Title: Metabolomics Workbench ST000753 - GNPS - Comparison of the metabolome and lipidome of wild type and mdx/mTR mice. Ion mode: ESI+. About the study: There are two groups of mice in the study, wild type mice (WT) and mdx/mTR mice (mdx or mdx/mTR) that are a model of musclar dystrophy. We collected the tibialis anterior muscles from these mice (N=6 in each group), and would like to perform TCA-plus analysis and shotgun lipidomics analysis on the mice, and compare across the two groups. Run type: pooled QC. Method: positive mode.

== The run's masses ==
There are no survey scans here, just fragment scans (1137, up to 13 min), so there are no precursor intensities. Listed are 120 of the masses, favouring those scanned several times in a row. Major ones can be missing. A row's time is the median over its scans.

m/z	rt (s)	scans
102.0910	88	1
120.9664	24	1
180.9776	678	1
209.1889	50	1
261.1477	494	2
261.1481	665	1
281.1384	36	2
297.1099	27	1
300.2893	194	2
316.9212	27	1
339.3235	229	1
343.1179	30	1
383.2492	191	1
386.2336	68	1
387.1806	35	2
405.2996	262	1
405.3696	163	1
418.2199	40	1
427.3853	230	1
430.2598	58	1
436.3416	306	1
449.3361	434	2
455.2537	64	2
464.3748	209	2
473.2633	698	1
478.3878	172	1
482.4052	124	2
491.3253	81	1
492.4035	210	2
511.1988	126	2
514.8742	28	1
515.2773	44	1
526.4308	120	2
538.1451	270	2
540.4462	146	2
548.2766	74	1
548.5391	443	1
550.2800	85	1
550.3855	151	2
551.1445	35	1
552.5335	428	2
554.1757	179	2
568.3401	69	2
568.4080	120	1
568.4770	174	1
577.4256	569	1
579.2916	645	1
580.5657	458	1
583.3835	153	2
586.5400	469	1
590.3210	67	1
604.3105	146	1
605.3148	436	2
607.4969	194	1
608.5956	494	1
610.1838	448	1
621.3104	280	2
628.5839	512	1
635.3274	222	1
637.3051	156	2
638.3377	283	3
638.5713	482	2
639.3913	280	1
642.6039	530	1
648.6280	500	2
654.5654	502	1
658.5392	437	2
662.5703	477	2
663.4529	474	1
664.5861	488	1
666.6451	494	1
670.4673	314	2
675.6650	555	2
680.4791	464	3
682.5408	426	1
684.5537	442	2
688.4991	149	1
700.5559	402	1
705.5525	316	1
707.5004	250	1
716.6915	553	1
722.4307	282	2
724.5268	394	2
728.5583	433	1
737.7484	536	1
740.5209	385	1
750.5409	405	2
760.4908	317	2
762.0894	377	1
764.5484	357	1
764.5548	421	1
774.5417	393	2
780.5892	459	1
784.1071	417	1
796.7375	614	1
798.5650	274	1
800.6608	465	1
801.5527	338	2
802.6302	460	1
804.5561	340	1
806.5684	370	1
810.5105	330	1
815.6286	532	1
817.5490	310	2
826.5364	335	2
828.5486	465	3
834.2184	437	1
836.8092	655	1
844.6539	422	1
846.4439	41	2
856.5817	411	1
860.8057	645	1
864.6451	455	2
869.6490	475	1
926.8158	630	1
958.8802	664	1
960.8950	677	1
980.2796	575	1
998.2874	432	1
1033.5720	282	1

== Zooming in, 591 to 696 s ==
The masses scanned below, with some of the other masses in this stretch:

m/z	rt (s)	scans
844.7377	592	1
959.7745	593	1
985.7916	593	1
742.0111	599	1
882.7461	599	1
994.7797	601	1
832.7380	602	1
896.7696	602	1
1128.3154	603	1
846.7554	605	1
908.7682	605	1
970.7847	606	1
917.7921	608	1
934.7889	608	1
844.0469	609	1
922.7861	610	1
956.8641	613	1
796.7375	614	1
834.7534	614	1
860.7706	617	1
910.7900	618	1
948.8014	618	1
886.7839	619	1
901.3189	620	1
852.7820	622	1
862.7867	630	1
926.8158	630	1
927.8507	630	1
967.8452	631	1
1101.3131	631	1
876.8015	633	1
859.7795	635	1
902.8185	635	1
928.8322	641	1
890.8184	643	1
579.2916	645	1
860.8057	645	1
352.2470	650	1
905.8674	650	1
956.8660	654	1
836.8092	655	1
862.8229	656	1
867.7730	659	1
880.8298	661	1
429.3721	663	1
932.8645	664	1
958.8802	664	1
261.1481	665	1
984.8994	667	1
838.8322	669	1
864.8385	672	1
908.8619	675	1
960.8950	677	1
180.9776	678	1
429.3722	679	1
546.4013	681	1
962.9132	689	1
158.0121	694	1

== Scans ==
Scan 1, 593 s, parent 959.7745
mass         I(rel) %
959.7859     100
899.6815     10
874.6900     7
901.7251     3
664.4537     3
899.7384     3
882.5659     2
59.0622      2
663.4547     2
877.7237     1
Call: Best ion formula, uncertain: C61H103N2O6+. This ion alone may not settle the call.

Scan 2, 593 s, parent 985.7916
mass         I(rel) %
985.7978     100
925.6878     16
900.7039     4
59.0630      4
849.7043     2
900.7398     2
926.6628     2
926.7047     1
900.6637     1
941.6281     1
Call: Best ion formula, uncertain: C63H105N2O6+. This ion alone may not settle the call.

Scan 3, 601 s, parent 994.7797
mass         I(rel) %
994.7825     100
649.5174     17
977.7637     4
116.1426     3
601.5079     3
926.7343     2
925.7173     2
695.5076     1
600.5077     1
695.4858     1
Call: Level 4: C65H104NO6+.

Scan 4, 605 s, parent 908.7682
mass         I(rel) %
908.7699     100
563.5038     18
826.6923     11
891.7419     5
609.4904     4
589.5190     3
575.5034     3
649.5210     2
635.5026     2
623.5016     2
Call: Ion formula C58H102NO6+; adduct and structure open. Class: Glycerolipids.

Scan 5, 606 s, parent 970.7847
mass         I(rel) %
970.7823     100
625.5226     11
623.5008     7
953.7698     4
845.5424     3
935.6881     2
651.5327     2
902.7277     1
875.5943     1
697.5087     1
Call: Ion formula C61H105NNaO6+; adduct and structure open. This ion alone may not settle the call.

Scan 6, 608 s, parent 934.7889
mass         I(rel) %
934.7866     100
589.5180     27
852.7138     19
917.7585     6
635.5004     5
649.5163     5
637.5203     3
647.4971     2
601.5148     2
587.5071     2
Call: Lipid: TG 57:8 (C60H100O6, [M+NH4]+). Only the total of carbons and double bonds is known.

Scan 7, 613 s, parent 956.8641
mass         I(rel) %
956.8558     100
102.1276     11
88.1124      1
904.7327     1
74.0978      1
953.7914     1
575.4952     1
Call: Low-mass fragments fit 102.1276 C6H16N+, 88.1124 C5H14N+. Formula: undetermined. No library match.

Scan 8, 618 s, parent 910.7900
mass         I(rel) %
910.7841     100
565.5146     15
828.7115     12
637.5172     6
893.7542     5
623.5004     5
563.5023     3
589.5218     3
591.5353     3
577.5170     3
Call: Ion formula C58H104NO6+; adduct and structure open. Class: Glycerolipids.

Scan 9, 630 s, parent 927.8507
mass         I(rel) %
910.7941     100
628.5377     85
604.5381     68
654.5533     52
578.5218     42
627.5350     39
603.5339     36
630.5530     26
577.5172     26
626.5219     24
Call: Best ion formula, uncertain: C59H111N2O5+. This ion alone may not settle the call.

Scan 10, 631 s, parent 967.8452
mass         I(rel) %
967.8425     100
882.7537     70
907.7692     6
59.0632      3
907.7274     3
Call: Ion formula C61H111N2O6+; adduct and structure open. This ion alone may not settle the call.

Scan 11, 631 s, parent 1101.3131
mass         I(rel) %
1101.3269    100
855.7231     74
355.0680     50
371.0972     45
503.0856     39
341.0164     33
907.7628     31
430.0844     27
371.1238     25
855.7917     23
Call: Likely siloxane background ion. This scan alone may not settle the call.

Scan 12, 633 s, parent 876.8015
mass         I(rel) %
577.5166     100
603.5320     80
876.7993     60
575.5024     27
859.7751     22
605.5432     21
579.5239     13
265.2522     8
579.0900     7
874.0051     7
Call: Lipid: TG 52:2 (C55H102O6, [M+NH4]+). Only the total of carbons and double bonds is known.

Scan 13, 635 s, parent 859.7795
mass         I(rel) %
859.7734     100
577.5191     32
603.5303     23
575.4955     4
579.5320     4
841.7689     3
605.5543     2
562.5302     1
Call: Elutes with scan 12, and together they fit one molecule, C55H102O6, as [M+NH4]+ there and [M+H]+ here. The ion is then C55H103O6+.

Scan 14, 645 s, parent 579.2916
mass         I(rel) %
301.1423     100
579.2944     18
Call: Best ion formula, uncertain: C32H44NaO8+. This scan alone may not settle the call.

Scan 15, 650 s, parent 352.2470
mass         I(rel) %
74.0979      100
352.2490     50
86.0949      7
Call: Ion formula C20H34NO4+; adduct and structure open. This scan alone may not settle the call.

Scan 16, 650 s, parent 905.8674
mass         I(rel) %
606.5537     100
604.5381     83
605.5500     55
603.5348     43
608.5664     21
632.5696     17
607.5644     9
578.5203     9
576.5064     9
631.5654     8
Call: Best ion formula, uncertain: C57H113N2O5+. This ion alone may not settle the call.

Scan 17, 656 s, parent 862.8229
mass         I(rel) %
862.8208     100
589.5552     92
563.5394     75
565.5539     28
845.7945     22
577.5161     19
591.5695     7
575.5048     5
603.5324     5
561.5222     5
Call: [M+NH4]+ of TG O-52:2, C55H104O5; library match, given at the level the spectrum supports. Compound class: ether triacylglycerol.

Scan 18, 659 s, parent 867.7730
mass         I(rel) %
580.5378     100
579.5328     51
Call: Comes out with scan 17, and the two masses fit one molecule, C55H104O5, as [M+NH4]+ there and [M+Na]+ here. The ion is then C55H104NaO5+.

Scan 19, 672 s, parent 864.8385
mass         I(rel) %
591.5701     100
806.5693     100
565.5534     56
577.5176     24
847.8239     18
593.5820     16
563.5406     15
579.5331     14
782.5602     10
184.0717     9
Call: Best ion formula, uncertain: C55H110NO5+.

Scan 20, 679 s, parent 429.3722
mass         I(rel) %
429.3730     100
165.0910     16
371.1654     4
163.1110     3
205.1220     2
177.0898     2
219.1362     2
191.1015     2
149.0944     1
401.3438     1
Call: Ion formula C29H49O2+; adduct and structure open.

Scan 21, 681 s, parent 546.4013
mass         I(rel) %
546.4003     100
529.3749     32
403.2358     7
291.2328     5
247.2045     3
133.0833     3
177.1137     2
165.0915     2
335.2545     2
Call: Likely formula C29H52O8 ([M+NH4]+, ion C29H56NO8+). Class: Benzene and substituted derivatives.
Possible structures for C29H52O8 [M+NH4]+ (probability):
- 16% CCCCCCC(C)(C)c1ccc(OCCOCCOCCOCCOCCOCCOCCO)cc1
- 15% CCCCCCCCCc1ccc(OCCOCCOCCOCCOCCOCCOCCO)cc1
- 5% CCC(C)CCC(CC)c1ccc(OCCOCCOCCOCCOCCOCCOCCO)cc1
- 4% CC(C)CCCCCCc1ccc(OCCOCCOCCOCCOCCOCCOCCO)cc1
- 60% not listed

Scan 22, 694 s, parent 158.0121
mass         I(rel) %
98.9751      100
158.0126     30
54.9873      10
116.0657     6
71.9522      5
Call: Likely inorganic or metal-containing ion.

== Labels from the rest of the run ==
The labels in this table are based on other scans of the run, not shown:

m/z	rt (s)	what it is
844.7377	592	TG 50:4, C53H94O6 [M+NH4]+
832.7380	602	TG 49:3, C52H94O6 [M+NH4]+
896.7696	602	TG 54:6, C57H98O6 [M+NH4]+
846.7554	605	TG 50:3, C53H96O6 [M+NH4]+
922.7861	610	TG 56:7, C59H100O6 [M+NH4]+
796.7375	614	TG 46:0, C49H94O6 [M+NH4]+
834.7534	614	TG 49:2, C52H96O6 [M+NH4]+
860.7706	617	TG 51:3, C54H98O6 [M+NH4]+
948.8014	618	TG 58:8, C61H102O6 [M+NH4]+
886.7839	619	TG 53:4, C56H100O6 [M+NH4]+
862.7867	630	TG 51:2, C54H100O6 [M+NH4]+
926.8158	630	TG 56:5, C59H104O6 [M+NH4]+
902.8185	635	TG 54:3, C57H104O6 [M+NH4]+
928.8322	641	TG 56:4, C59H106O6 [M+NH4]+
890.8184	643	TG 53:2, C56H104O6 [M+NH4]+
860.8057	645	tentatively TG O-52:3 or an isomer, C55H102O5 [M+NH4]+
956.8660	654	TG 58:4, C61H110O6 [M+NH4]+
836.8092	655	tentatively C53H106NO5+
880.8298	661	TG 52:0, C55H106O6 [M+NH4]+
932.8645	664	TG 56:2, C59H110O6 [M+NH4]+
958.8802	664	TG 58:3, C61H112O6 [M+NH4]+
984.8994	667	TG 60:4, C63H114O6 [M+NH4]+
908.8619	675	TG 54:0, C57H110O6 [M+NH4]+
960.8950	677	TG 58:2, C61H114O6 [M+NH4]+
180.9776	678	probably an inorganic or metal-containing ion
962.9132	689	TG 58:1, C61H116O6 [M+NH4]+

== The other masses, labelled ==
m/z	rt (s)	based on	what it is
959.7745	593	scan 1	tentatively C61H103N2O6+
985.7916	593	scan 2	tentatively C63H105N2O6+
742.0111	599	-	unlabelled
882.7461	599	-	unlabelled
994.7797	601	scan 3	C65H104NO6+
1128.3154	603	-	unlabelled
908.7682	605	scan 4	C58H102NO6+
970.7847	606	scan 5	probably C61H105NNaO6+
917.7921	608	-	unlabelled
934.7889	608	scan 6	TG 57:8, C60H100O6 [M+NH4]+
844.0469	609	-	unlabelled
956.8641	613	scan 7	unlabelled
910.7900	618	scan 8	C58H104NO6+
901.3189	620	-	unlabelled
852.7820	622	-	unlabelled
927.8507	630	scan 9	tentatively C59H111N2O5+
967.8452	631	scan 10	probably C61H111N2O6+
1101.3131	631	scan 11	probably a siloxane background ion
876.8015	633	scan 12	TG 52:2, C55H102O6 [M+NH4]+
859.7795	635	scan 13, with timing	probably [M+H]+ of the molecule that gives 876.8015 (TG 52:2)
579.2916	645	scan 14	tentatively C32H44NaO8+
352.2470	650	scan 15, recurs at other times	probably C20H34NO4+ (perhaps background, or a peak's tail)
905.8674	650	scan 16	tentatively C57H113N2O5+
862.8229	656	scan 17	putatively TG O-52:2, C55H104O5 [M+NH4]+
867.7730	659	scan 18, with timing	probably [M+Na]+ of the molecule that gives 862.8229 (putatively TG O-52:2)
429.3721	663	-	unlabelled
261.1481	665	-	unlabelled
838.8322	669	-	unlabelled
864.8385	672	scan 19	tentatively C55H110NO5+
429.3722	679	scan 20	C29H49O2+
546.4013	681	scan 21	probably C29H52O8 [M+NH4]+
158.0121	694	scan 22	probably an inorganic or metal-containing ion

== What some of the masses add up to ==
- At 633 s, 2 masses probably come from one molecule, TG 52:2 (C55H102O6): 876.8015 [M+NH4]+ and 859.7795 [M+H]+.
- At 656 s, 2 masses probably come from one molecule, putatively TG O-52:2 (C55H104O5): 862.8229 [M+NH4]+ and 867.7730 [M+Na]+.